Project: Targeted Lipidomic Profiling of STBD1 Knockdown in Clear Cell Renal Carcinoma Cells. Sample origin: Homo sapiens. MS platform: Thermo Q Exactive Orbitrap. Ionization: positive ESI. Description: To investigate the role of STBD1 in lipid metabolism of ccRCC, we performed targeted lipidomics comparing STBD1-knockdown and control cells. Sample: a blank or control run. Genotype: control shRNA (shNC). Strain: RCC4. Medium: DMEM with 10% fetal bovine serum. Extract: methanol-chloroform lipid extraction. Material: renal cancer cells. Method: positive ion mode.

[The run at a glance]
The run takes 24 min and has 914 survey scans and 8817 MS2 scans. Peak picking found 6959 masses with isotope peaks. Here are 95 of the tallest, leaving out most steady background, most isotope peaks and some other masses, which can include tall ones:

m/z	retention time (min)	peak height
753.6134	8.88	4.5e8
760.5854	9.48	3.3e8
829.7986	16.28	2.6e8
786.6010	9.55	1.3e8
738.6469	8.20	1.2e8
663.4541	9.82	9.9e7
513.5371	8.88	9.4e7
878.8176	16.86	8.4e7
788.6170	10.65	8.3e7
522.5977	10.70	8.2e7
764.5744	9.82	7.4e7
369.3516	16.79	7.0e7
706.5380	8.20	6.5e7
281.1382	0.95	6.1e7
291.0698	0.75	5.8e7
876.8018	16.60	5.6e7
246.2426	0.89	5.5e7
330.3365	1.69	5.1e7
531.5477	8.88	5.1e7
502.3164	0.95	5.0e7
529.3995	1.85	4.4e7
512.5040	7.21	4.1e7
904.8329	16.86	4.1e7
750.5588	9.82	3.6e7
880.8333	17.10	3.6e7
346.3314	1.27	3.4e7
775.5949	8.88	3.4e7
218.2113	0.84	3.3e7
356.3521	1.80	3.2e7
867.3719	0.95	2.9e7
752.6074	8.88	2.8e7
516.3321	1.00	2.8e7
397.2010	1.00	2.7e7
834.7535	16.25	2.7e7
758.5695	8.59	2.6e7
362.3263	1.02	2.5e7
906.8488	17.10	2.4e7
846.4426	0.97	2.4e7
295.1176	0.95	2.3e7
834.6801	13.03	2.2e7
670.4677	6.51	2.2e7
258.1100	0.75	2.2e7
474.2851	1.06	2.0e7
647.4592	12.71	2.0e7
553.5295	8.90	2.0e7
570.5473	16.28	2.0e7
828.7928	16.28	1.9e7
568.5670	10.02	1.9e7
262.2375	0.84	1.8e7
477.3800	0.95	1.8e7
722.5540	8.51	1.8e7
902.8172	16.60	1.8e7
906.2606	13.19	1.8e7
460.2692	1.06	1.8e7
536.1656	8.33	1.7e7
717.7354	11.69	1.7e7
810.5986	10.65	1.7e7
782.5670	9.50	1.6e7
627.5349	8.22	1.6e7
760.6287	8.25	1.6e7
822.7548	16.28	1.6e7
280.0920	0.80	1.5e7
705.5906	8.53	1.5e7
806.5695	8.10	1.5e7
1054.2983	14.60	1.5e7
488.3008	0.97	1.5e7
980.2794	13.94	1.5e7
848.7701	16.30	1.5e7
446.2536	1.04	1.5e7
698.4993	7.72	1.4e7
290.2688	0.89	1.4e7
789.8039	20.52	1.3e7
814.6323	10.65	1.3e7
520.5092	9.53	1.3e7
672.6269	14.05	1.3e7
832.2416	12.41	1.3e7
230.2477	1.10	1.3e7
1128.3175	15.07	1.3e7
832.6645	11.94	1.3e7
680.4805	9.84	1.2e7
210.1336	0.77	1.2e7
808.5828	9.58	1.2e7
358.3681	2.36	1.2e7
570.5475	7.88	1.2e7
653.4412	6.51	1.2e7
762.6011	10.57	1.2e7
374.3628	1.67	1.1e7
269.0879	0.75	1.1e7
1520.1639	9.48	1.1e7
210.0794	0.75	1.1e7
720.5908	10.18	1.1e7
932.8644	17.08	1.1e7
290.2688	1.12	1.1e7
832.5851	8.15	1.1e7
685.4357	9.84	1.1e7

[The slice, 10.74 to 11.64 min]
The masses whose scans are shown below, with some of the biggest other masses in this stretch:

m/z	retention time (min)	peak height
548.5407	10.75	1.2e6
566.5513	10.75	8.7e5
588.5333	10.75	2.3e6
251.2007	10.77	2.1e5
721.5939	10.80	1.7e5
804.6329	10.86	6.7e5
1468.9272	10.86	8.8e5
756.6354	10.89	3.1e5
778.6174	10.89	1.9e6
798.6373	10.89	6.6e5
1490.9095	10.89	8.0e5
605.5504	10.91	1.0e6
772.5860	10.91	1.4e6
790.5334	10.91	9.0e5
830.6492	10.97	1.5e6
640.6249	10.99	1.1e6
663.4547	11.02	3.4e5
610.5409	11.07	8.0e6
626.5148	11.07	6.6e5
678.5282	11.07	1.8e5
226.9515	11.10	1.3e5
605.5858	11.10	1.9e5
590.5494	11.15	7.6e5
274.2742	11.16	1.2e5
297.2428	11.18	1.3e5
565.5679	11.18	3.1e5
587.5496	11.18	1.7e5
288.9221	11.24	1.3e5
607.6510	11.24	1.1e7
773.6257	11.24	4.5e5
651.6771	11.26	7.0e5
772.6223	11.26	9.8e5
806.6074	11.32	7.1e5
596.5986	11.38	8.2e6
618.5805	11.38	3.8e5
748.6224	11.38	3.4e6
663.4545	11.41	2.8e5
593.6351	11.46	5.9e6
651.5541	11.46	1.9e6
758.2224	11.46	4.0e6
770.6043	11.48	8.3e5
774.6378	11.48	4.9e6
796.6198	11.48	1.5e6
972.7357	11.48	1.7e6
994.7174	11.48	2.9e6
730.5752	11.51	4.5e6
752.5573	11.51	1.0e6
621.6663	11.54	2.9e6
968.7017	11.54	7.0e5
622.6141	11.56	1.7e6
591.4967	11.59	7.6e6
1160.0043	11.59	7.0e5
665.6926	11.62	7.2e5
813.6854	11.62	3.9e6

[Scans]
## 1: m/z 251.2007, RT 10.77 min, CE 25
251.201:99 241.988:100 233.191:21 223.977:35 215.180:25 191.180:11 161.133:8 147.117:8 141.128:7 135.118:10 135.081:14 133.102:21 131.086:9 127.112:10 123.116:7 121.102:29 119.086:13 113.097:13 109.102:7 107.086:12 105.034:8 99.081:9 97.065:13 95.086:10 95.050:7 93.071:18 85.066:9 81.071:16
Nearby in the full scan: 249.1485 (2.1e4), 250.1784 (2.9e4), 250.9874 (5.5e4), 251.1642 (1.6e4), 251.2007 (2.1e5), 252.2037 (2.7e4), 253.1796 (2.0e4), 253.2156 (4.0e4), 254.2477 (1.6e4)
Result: Composition C16H27O2+; not identified further. Estimated probability 0.91.
Peak formulas, by exact mass: m/z 81.071 C6H9+; m/z 85.066 C5H9O+; m/z 93.071 C7H9+; m/z 95.050 C6H7O+; m/z 95.086 C7H11+; m/z 97.065 C6H9O+; m/z 99.081 C6H11O+; m/z 105.034 C7H5O+; m/z 107.086 C8H11+; m/z 109.102 C8H13+; m/z 113.097 C7H13O+; m/z 119.086 C9H11+; m/z 121.102 C9H13+; m/z 123.116 C9H15+; m/z 127.112 C8H15O+; m/z 131.086 C10H11+; m/z 133.102 C10H13+; m/z 135.081 C9H11O+; m/z 135.118 C10H15+; m/z 141.128 C9H17O+; m/z 147.117 C11H15+; m/z 161.133 C12H17+ (loss of C4H10O2); m/z 191.180 C14H23+ (loss of C2H4O2); m/z 215.180 C16H23+ (loss of 2 H2O); m/z 233.191 C16H25O+ (loss of H2O); m/z 251.201 C16H27O2+ (precursor)

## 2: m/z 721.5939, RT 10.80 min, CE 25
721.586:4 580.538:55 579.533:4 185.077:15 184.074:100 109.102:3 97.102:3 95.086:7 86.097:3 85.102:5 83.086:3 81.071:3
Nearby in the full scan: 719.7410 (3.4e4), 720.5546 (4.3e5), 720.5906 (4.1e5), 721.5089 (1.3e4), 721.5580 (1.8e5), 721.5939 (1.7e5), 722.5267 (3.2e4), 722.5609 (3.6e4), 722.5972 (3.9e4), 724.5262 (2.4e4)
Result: C40H83NO7P+; most likely C40H82NO7P as [M+H]+. No structure assigned. Estimated probability 0.78. Class: Glycerophospholipids. The selected precursor is its M+1 isotope peak. The spectrum may be mixed.

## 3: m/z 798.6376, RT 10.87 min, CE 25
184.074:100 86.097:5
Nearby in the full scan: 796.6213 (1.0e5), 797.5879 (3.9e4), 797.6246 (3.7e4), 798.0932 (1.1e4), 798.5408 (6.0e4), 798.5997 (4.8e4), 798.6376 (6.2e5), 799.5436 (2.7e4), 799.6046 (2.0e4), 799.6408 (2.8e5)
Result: Lipid: PC O-38:3 (C46H88NO7P, [M+H]+). Sum composition; the individual chains are not resolved.
Peak formulas, by exact mass: m/z 86.097 C5H12N+; m/z 184.074 C5H15NO4P+

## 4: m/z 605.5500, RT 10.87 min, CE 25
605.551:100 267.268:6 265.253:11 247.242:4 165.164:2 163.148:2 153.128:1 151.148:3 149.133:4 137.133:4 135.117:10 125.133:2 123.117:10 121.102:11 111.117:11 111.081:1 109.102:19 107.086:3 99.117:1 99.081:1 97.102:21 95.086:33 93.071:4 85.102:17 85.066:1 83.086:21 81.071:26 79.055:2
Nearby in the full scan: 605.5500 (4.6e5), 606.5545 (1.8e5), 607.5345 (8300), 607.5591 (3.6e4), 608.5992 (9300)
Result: Composition C39H73O4+; not identified further. Estimated probability 1.00. Class: Glycerolipids.
Peak formulas, by exact mass: m/z 79.055 C6H7+; m/z 81.071 C6H9+; m/z 83.086 C6H11+; m/z 85.066 C5H9O+; m/z 85.102 C6H13+; m/z 93.071 C7H9+; m/z 95.086 C7H11+; m/z 97.102 C7H13+; m/z 107.086 C8H11+; m/z 109.102 C8H13+; m/z 111.117 C8H15+; m/z 121.102 C9H13+; m/z 123.117 C9H15+; m/z 125.133 C9H17+; m/z 135.117 C10H15+; m/z 137.133 C10H17+; m/z 149.133 C11H17+; m/z 151.148 C11H19+; m/z 163.148 C12H19+; m/z 165.164 C12H21+; m/z 605.551 C39H73O4+ (precursor)

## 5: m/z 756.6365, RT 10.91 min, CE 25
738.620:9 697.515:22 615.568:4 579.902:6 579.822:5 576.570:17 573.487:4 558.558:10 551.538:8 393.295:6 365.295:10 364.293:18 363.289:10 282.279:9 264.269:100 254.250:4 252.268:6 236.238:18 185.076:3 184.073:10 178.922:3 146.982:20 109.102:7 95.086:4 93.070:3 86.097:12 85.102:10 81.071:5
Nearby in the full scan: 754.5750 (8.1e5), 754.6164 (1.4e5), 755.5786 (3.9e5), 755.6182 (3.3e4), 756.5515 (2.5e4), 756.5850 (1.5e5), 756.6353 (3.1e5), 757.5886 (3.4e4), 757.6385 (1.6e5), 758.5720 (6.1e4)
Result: Level 3: HexCer 18:1;O2/20:0 | C44H85NO8 | [M+H]+. Double-bond positions are not determined.
Peak formulas, by exact mass: m/z 81.071 C6H9+; m/z 85.102 C6H13+; m/z 95.086 C7H11+; m/z 109.102 C8H13+; m/z 236.238 C16H30N+; m/z 365.295 C22H39NO3+•

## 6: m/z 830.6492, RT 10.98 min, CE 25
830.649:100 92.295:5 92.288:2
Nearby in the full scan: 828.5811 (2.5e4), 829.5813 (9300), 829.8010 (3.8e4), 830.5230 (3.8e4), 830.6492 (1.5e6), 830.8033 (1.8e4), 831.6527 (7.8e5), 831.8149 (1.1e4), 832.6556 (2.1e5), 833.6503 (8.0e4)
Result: Composition C48H89NNaO8+; not identified further. Another ion of the same compound would help confirm this.

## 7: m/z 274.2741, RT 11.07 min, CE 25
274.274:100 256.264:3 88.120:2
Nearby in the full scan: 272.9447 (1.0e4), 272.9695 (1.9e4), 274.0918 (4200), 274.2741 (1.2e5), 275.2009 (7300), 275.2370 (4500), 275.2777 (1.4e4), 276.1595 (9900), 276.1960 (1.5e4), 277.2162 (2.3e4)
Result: Best ion formula, uncertain: C16H36NO2+. A better scan would help confirm this.

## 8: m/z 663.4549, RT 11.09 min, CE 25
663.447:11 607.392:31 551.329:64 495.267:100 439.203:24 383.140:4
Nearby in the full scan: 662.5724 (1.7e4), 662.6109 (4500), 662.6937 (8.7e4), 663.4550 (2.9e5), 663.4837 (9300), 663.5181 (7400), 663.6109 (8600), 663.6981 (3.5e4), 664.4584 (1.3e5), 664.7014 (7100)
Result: [M+H]+ of C42H63O4P, probably Tris(2,4-di-tert-butylphenyl)phosphate, CC(C)(C)c1ccc(OP(=O)(Oc2ccc(C(C)(C)C)cc2C(C)(C)C)Oc2ccc(C(C)(C)C)cc2C(C)(C)C)c(C(C)(C)C)c1.

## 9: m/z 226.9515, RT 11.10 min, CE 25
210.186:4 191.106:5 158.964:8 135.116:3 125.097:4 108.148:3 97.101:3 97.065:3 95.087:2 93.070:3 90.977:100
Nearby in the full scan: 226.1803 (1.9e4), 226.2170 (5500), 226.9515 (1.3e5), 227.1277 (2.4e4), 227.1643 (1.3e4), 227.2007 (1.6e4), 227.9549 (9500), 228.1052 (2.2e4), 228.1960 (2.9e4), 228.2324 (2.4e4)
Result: Likely salt cluster ion. Estimated probability 0.97.

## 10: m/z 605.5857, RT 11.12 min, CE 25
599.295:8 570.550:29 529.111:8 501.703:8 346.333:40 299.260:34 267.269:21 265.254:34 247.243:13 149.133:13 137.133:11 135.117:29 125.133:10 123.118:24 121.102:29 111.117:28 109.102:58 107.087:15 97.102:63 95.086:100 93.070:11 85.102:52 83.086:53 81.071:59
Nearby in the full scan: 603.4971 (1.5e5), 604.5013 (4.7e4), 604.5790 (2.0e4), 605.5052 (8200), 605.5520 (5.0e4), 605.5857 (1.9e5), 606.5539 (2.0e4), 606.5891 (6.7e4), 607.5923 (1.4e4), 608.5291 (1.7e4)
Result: By mass alone: 149.133 C11H17+, 137.133 C10H17+, 135.117 C10H15+, 125.133 C9H17+, 123.118 C9H15+, 121.102 C9H13+, 111.117 C8H15+, 109.102 C8H13+, 107.087 C8H11+, 97.102 C7H13+, 95.086 C7H11+, 93.070 C7H9+, 85.102 C6H13+, 83.086 C6H11+, 81.071 C6H9+. Tentative formulas, best first: C40H77O3+, score 0.50.

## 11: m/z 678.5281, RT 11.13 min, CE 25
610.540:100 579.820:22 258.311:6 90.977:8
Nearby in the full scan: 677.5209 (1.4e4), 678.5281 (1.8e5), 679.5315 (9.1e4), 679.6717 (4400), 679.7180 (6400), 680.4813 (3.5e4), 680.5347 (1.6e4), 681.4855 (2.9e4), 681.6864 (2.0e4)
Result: Likely inorganic or metal-containing ion. Estimated probability 0.65.

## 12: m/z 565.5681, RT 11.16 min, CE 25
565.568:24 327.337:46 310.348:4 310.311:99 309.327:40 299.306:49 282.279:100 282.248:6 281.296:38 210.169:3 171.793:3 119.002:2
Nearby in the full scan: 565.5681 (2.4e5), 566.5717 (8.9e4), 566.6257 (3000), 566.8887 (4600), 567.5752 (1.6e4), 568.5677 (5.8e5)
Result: Composition C36H73N2O2+; not identified further.

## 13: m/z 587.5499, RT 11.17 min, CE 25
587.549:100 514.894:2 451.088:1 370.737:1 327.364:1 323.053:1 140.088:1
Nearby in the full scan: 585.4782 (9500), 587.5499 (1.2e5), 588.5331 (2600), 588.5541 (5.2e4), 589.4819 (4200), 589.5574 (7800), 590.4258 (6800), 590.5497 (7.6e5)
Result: Composition C36H72N2NaO2+; not identified further. Another ion of the same compound would help confirm this.

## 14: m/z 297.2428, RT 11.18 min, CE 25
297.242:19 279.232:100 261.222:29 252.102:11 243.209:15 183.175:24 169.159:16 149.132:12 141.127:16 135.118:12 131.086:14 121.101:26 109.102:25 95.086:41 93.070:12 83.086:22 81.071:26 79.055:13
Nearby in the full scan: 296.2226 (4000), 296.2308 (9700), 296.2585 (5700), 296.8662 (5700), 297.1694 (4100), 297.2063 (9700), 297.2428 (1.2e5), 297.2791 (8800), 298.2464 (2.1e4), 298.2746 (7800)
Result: Composition C18H33O3+; not identified further. Estimated probability 1.00.
Peak formulas, by exact mass: m/z 79.055 C6H7+; m/z 81.071 C6H9+; m/z 83.086 C6H11+; m/z 93.070 C7H9+; m/z 95.086 C7H11+; m/z 109.102 C8H13+; m/z 121.101 C9H13+; m/z 131.086 C10H11+; m/z 135.118 C10H15+; m/z 169.159 C11H21O+; m/z 183.175 C12H23O+; m/z 297.242 C18H33O3+ (precursor)

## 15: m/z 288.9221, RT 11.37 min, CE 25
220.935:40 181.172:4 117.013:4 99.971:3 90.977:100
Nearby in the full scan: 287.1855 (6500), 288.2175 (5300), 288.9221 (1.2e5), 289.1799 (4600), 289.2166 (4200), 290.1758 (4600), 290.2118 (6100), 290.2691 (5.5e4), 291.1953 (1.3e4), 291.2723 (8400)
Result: Likely inorganic or metal-containing ion. Estimated probability 0.65.

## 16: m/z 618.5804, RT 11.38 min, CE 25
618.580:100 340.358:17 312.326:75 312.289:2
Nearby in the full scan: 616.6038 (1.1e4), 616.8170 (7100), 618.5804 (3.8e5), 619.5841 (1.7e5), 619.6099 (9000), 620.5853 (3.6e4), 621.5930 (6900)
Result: Composition C38H77NNaO3+; not identified further. Another ion of the same compound would help confirm this.

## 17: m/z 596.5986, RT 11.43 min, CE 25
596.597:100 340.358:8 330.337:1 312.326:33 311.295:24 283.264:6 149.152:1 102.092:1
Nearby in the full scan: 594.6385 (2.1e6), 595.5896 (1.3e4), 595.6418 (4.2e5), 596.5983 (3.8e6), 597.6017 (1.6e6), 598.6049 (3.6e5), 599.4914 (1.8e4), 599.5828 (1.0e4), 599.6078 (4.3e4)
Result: Composition C38H78NO3+; not identified further.

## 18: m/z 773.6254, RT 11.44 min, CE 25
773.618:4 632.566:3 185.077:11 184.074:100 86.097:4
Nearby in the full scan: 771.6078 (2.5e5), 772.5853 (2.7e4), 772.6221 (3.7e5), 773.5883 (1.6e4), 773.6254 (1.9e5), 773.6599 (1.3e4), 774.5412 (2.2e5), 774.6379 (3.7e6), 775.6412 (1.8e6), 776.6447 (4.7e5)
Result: Probably PC O-36:2, C44H86NO7P, as [M+H]+. The selected precursor is its M+1 isotope peak. Estimated probability 0.90.

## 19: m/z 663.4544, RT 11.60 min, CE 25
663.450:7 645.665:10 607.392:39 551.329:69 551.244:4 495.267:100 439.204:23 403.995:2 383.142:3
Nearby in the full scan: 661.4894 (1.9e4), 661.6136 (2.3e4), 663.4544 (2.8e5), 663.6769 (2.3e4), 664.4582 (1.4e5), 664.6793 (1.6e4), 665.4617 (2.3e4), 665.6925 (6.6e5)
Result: [M+H]+ of C42H63O4P, probably Tris(2,4-di-tert-butylphenyl)phosphate, CC(C)(C)c1ccc(OP(=O)(Oc2ccc(C(C)(C)C)cc2C(C)(C)C)Oc2ccc(C(C)(C)C)cc2C(C)(C)C)c(C(C)(C)C)c1.

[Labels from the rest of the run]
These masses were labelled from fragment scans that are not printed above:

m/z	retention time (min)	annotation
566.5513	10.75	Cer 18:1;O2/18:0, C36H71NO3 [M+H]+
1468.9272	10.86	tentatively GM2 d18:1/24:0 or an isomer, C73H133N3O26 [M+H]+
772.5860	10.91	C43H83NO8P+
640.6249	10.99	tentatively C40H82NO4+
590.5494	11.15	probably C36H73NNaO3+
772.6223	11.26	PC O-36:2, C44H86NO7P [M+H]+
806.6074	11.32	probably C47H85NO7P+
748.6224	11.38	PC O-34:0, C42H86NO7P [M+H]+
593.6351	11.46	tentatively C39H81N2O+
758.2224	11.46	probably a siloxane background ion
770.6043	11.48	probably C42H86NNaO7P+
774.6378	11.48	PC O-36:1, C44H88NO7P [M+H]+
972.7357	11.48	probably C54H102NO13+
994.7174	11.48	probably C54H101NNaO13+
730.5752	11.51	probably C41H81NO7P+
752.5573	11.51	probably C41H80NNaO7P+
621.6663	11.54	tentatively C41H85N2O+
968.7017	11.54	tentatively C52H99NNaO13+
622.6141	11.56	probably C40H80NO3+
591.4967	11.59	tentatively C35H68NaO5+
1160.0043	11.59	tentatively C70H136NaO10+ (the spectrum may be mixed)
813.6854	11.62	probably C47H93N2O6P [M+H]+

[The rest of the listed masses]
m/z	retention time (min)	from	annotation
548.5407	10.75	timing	probably [M+H-H2O]+ of the molecule that gives 566.5513 (Cer 18:1;O2/18:0)
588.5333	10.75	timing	probably [M+Na]+ of the molecule that gives 566.5513 (Cer 18:1;O2/18:0)
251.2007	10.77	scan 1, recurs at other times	C16H27O2+ (perhaps background, or a peak's tail)
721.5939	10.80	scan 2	perhaps an isotope peak of C40H83NO7P+
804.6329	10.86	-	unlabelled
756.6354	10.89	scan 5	HexCer 18:1;O2/20:0, C44H85NO8 [M+H]+
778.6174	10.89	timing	probably [M+Na]+ of the molecule that gives 756.6354 (HexCer 18:1;O2/20:0)
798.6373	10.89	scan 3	PC O-38:3, C46H88NO7P [M+H]+
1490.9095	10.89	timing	probably [M+Na]+ of the molecule that gives 1468.9272 (tentatively GM2 d18:1/24:0 or an isomer)
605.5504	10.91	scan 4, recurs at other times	C39H73O4+ (perhaps background, or a peak's tail)
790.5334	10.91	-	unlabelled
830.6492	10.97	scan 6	probably C48H89NNaO8+
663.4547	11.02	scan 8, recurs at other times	likely Tris(2,4-di-tert-butylphenyl)phosphate, C42H63O4P [M+H]+, usually a lab contaminant (perhaps background, or a peak's tail)
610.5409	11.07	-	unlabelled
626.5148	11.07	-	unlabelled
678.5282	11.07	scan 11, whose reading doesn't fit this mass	unlabelled
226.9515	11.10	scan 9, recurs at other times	probably a salt cluster ion (perhaps background, or a peak's tail)
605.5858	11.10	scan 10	unlabelled
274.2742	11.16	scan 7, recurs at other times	tentatively C16H36NO2+ (perhaps background, or a peak's tail)
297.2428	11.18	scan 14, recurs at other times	C18H33O3+ (perhaps background, or a peak's tail)
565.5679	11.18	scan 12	probably C36H73N2O2+
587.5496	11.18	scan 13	probably C36H72N2NaO2+
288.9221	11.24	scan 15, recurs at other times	probably an inorganic or metal-containing ion (perhaps background, or a peak's tail)
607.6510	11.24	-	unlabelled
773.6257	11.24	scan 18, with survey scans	probably an isotope peak of 772.6223
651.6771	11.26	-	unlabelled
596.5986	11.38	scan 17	probably C38H78NO3+
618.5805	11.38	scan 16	probably C38H77NNaO3+
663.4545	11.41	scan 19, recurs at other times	likely Tris(2,4-di-tert-butylphenyl)phosphate, C42H63O4P [M+H]+, usually a lab contaminant (perhaps background, or a peak's tail)
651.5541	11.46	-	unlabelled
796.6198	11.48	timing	probably [M+Na]+ of the molecule that gives 774.6378 (PC O-36:1)
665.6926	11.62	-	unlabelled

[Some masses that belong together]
- At 10.75 min, 3 masses probably come from one molecule, Cer 18:1;O2/18:0 (C36H71NO3): 566.5513 [M+H]+, 588.5333 [M+Na]+ and 548.5407 [M+H-H2O]+.
- At 10.86 min, 2 masses probably come from one molecule, tentatively GM2 d18:1/24:0 or an isomer (C73H133N3O26): 1468.9272 [M+H]+ and 1490.9095 [M+Na]+.
- At 10.89 min, 2 masses probably come from one molecule, HexCer 18:1;O2/20:0 (C44H85NO8): 756.6354 [M+H]+ and 778.6174 [M+Na]+.
- At 11.48 min, 2 masses probably come from one molecule, PC O-36:1 (C44H88NO7P): 774.6378 [M+H]+ and 796.6198 [M+Na]+.